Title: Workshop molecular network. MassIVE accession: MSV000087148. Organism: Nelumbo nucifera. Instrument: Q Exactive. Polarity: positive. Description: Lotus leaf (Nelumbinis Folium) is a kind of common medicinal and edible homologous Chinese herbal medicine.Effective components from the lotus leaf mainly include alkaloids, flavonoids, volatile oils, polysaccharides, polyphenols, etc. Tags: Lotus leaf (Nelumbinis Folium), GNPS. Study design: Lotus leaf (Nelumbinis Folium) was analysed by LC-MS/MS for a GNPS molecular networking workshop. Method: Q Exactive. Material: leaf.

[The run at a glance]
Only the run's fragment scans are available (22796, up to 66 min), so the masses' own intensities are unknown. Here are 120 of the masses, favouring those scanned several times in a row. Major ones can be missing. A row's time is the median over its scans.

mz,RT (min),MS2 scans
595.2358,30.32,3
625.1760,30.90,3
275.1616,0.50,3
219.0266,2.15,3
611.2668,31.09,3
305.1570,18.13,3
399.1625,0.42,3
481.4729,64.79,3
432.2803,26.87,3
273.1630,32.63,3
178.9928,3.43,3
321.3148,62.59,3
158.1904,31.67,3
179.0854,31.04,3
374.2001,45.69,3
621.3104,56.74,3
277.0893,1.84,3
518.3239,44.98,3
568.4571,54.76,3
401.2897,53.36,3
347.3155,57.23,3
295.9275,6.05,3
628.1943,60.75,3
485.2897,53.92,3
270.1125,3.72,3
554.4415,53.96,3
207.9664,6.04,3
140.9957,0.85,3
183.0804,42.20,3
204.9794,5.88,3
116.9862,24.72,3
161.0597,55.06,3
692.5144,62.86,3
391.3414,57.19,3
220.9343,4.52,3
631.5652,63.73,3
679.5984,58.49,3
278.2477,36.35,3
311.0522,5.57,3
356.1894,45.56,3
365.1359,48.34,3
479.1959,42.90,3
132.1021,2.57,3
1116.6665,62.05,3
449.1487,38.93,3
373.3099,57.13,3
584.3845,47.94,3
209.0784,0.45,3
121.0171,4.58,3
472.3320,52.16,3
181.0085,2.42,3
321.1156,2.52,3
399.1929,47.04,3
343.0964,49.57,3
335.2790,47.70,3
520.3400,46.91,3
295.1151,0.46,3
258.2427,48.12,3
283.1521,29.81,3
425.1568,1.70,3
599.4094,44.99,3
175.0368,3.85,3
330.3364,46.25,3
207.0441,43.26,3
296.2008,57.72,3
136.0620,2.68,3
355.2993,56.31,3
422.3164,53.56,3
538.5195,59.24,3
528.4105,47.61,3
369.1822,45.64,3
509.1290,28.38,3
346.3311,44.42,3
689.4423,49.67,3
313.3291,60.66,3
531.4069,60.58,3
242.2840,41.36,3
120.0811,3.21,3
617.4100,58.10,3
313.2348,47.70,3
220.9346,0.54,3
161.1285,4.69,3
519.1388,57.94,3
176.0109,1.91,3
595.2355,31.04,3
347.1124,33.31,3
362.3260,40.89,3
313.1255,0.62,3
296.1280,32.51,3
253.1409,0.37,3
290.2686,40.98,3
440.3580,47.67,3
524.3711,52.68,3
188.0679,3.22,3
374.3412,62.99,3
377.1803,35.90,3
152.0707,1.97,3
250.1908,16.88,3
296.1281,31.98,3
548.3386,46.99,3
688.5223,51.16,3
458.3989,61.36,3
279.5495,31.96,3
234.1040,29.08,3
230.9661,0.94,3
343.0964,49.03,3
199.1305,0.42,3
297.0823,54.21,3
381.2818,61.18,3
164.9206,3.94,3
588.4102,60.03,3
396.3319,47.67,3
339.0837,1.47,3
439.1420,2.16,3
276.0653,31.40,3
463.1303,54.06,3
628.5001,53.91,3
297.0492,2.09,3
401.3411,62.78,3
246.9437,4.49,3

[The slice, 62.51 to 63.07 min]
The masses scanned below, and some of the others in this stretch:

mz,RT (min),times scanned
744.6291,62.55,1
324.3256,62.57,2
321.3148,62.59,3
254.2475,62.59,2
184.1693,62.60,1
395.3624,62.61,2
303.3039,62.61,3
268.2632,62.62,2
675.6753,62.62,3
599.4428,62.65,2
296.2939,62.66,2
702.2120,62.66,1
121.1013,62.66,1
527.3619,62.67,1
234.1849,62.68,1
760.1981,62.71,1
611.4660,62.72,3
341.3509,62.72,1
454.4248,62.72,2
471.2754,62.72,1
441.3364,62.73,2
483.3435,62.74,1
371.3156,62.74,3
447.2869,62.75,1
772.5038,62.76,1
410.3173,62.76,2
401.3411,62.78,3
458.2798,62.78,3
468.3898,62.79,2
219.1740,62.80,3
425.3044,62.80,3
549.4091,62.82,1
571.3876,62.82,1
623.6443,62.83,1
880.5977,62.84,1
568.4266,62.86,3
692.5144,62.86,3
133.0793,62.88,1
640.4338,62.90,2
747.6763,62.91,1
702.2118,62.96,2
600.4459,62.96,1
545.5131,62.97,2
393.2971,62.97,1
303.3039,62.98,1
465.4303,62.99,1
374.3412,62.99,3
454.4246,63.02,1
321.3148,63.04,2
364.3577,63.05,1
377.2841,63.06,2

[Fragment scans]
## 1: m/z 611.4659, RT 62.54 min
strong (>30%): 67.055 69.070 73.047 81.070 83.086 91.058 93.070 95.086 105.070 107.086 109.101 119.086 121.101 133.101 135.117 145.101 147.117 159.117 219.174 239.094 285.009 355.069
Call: Level 3: related to DG 36:6, with -H2 (-2.0157 Da). 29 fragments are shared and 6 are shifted. Likely C39H62O5, observed as [M+H]+. Most simply two fewer hydrogens (one more ring or double bond), position undetermined. Treat the relationship as a lead only.

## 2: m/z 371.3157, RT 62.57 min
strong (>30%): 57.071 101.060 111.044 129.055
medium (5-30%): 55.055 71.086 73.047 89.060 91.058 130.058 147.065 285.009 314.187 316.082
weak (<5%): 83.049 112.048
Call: Fragment formulas: 129.055 C6H9O3+, 111.044 C6H7O2+, 101.060 C5H9O2+. [M+H]+ of C22H42O4; best candidate, uncertain: Di(2-ethylhexyl) adipate, CCCCC(CC)COC(=O)CCCCC(=O)OCC(CC)CCCC. Estimated probability 0.67.
Chance of each structure for C22H42O4 [M+H]+:
  Di(2-ethylhexyl) adipate, CCCCC(CC)COC(=O)CCCCC(=O)OCC(CC)CCCC 0.67
  something else 0.33

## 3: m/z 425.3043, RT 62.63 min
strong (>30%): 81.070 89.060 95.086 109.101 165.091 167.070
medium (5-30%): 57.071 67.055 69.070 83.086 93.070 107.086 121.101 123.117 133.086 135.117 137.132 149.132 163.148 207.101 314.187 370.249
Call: Peaks explained: 167.070 C9H11O3+, 81.070 C6H9+. Likely formula C28H40O3 ([M+H]+, ion C28H41O3+). Estimated probability 0.90.
Chance of each structure for C28H40O3 [M+H]+:
  COC1=CC(=O)C(C)=C(CC=C(C)CCC=C(C)CCC=C(C)CCC=C(C)C)C1=O 0.45
  COC1=CC(=O)C(CC=C(C)CCC=C(C)CCC=C(C)CCC=C(C)C)=C(C)C1=O (in silico) 0.03
  something else 0.52

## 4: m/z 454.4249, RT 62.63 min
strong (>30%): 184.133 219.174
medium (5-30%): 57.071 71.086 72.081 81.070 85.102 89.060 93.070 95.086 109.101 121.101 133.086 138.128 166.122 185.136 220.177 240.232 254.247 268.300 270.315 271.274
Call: Likely formula C28H55NO3 ([M+H]+, ion C28H56NO3+). Estimated probability 0.99.
Chance of each structure for C28H55NO3 [M+H]+:
  10-(octadecylamino)-10-oxodecanoic acid, CCCCCCCCCCCCCCCCCCNC(=O)CCCCCCCCC(=O)O 0.47
  something else 0.53

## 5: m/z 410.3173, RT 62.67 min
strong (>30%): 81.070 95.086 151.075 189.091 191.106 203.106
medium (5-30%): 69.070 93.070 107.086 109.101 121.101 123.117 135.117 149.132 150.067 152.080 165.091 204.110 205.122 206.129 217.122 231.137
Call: Low-mass fragments fit 121.101 C9H13+, 109.101 C8H13+, 95.086 C7H11+, 81.070 C6H9+, 69.070 C5H9+. No confident formula. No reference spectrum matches.

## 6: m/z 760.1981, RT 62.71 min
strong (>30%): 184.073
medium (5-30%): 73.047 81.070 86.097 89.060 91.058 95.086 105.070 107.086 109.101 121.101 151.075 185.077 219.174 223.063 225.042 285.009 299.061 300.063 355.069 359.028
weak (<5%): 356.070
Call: Low-mass fragments fit 109.101 C8H13+, 95.086 C7H11+, 89.060 C4H9O2+, 86.097 C5H12N+, 81.070 C6H9+. No confident formula. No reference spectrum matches.

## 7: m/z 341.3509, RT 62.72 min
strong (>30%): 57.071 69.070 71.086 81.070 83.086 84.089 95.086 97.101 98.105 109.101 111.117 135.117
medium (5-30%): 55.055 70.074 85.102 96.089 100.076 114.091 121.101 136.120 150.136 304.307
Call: Low-mass fragments fit 97.101 C7H13+, 95.086 C7H11+, 83.086 C6H11+, 81.070 C6H9+, 69.070 C5H9+. No confident formula. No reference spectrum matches.

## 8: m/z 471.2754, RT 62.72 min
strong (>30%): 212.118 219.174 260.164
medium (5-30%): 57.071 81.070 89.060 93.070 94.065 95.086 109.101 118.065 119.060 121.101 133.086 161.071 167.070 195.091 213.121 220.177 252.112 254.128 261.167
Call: Low-mass fragments fit 119.060 C7H7N2+, 118.065 C8H8N+, 95.086 C7H11+, 89.060 C4H9O2+, 81.070 C6H9+. No confident formula. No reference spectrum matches.

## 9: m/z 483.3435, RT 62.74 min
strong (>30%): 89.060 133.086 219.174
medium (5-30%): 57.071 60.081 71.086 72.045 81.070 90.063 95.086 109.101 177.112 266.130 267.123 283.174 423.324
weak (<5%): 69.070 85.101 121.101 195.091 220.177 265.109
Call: Low-mass fragments fit 133.086 C6H13O3+, 109.101 C8H13+, 95.086 C7H11+, 89.060 C4H9O2+, 81.070 C6H9+. Often a marker: 133.086 (polyethylene glycol unit), 89.060 (polyethylene glycol unit); isomers are possible. Tentative formulas, best first: C26H47N2O6+, score 0.13. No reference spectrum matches.

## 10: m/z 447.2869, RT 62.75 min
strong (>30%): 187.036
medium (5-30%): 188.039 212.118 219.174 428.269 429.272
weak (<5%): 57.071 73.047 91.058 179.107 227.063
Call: Likely formula C28H40O3 ([M+Na]+, ion C28H40NaO3+). Another ion of the same compound would help confirm this. Estimated probability 0.85.

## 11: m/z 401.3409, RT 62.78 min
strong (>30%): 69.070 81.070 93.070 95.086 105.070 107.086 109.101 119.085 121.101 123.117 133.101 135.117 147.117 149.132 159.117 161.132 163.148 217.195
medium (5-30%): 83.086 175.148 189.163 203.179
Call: Assigned product ions: 149.132 C11H17+, 95.086 C7H11+, 81.070 C6H9+. Composition C27H45O2+; not identified further. Estimated probability 1.00. Class: Steroids and steroid derivatives.
Chance of each structure for C27H46O3 [M+H-H2O]+:
  3beta-Hydroxy-5beta-cholestan-26-oic acid, CC(CCCC(C)C1CCC2C3CCC4CC(O)CCC4(C)C3CCC12C)C(=O)O 0.26
  CC(CCCC(C)C1CCC2C3CCC4CCCC(O)C4(C)C3CCC12C)C(=O)O 0.04
  CCC1CC2C3CCC(C(C)CC(C)C(=O)O)C3(C)CCC2C2(C)CCC(O)CC12 0.03
  something else 0.67

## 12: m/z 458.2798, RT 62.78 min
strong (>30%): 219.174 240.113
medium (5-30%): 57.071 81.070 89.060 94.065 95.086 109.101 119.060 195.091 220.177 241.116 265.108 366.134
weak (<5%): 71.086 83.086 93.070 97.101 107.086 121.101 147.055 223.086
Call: Low-mass fragments fit 119.060 C7H7N2+, 109.101 C8H13+, 95.086 C7H11+, 94.065 C6H8N+, 81.070 C6H9+. No confident formula. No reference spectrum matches.

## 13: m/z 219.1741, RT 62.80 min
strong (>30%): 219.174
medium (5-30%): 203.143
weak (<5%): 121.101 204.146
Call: Composition C15H23O+; not identified further. May be an in-source fragment. Estimated probability 0.99.

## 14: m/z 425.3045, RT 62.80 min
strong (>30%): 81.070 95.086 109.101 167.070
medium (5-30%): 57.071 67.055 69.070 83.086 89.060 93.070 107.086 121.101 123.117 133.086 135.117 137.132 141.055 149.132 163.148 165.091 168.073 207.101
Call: Likely formula C28H40O3 ([M+H]+, ion C28H41O3+). Estimated probability 0.92.
Chance of each structure for C28H40O3 [M+H]+:
  COC1=CC(=O)C(C)=C(CC=C(C)CCC=C(C)CCC=C(C)CCC=C(C)C)C1=O 0.45
  COC1=CC(=O)C(CC=C(C)CCC=C(C)CCC=C(C)CCC=C(C)C)=C(C)C1=O (in silico) 0.03
  something else 0.52

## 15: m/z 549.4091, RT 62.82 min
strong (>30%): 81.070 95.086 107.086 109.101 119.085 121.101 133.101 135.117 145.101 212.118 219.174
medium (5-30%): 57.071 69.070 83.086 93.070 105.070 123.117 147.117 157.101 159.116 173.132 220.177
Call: Low-mass fragments fit 133.101 C10H13+, 121.101 C9H13+, 119.085 C9H11+, 109.101 C8H13+, 95.086 C7H11+. No confident formula. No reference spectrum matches.

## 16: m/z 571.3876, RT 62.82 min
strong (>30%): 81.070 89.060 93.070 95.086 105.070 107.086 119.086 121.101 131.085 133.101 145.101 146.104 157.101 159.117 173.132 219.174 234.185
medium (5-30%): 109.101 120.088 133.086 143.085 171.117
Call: Low-mass fragments fit 145.101 C11H13+, 133.101 C10H13+, 119.086 C9H11+, 107.086 C8H11+, 89.060 C4H9O2+. Often a marker: 89.060 (polyethylene glycol unit); isomers are possible. No confident formula. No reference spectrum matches.

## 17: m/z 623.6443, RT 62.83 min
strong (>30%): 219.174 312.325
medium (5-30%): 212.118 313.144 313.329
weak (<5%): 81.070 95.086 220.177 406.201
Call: Tentative composition C40H83N2O2+.

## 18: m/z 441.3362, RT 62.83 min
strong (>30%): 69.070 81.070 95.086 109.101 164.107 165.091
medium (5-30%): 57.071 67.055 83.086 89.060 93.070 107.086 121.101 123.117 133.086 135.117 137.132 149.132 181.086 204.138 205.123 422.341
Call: Peaks explained: 165.091 C10H13O2+, 81.070 C6H9+. Likely formula C29H44O3 ([M+H]+, ion C29H45O3+). Estimated probability 0.78. Class: Prenol lipids.
Chance of each structure for C29H44O3 [M+H]+:
  Vatiquinone, CC(C)=CCCC(C)=CCCC(C)=CCCC(C)(O)CCC1=C(C)C(=O)C(C)=C(C)C1=O 0.22
  13'-hydroxy-alpha-tocotrienol, CC(=CCCC(C)=CCCC(C)=CCCC1(C)CCc2c(C)c(O)c(C)c(C)c2O1)CO 0.13
  CC(C)=CCCC(C)=CCCC(C)=CCCC1(C)CCc2c(CO)c(O)c(C)c(C)c2O1 0.06
  something else 0.59

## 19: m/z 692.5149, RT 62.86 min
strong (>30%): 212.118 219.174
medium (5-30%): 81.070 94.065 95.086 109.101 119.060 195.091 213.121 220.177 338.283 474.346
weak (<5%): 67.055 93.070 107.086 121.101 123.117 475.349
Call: Low-mass fragments fit 119.060 C7H7N2+, 109.101 C8H13+, 95.086 C7H11+, 94.065 C6H8N+, 81.070 C6H9+. No confident formula. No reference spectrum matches.

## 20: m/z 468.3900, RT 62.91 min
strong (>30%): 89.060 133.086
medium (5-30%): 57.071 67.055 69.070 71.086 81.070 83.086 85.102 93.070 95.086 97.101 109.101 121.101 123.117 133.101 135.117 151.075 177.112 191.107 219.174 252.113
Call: Tentative composition C24H54NO7+. A better scan would help confirm this. Estimated probability 0.71.
Chance of each structure for C24H50O7 [M+NH4]+:
  Hexaethylene glycol monododecyl ether, CCCCCCCCCCCCOCCOCCOCCOCCOCCOCCO 0.33
  something else 0.67

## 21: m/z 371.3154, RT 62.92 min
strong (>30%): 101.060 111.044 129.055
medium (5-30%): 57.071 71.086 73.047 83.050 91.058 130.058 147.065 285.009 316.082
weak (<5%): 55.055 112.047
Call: Neutral formula C22H42O4 ([M+H]+); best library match Di(2-ethylhexyl) adipate, SMILES CCCCC(CC)COC(=O)CCCCC(=O)OCC(CC)CCCC.

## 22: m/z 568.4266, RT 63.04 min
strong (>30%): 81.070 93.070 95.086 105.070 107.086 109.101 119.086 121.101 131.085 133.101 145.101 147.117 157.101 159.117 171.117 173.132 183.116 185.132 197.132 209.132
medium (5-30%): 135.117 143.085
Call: Low-mass fragments fit 157.101 C12H13+, 145.101 C11H13+, 133.101 C10H13+, 121.101 C9H13+, 119.086 C9H11+. No confident formula. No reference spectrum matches.

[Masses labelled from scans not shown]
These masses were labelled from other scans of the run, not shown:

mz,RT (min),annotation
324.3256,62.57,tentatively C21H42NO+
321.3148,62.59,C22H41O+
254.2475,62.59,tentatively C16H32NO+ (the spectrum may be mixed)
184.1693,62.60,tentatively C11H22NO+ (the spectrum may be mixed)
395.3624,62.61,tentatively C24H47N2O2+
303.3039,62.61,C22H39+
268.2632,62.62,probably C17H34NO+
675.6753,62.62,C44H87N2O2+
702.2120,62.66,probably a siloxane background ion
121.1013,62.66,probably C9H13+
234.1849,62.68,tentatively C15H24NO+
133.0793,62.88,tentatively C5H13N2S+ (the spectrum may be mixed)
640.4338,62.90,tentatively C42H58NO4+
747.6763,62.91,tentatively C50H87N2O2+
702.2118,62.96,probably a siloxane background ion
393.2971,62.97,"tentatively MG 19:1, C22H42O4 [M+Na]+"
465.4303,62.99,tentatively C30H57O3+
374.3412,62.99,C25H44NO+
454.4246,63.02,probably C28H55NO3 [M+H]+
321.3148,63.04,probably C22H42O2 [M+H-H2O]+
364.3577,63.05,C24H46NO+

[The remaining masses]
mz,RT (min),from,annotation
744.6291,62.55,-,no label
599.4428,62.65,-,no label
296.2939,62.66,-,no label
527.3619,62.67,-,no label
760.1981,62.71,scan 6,no label
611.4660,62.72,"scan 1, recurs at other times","probably C39H62O5 [M+H]+ (perhaps background, or a peak's tail)"
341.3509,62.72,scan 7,no label
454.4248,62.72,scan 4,probably C28H55NO3 [M+H]+
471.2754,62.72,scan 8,no label
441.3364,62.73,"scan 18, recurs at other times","probably C29H44O3 [M+H]+ (perhaps background, or a peak's tail)"
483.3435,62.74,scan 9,no label
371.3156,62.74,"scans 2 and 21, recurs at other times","putatively Di(2-ethylhexyl) adipate, C22H42O4 [M+H]+, usually a lab contaminant (perhaps background, or a peak's tail)"
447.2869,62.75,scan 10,probably C28H40O3 [M+Na]+
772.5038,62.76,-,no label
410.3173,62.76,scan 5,no label
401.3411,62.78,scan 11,C27H45O2+
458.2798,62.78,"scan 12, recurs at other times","no label (perhaps background, or a peak's tail)"
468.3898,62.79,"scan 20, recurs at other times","tentatively C24H54NO7+ (perhaps background, or a peak's tail)"
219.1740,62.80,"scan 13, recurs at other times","C15H23O+ (perhaps background, or a peak's tail)"
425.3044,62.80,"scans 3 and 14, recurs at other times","probably C28H40O3 [M+H]+ (perhaps background, or a peak's tail)"
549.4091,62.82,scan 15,no label
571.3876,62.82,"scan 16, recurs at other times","no label (perhaps background, or a peak's tail)"
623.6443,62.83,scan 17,tentatively C40H83N2O2+
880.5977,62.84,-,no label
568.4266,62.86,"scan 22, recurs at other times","no label (perhaps background, or a peak's tail)"
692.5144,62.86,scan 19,no label
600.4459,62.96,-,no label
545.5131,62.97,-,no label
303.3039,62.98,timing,probably [M+H-2H2O]+ of the molecule that gives 321.3148 (C22H42O2)
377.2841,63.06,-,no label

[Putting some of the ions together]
- At 63.04 min, 2 masses probably come from one molecule, C22H42O2: 321.3148 [M+H-H2O]+ and 303.3039 [M+H-2H2O]+.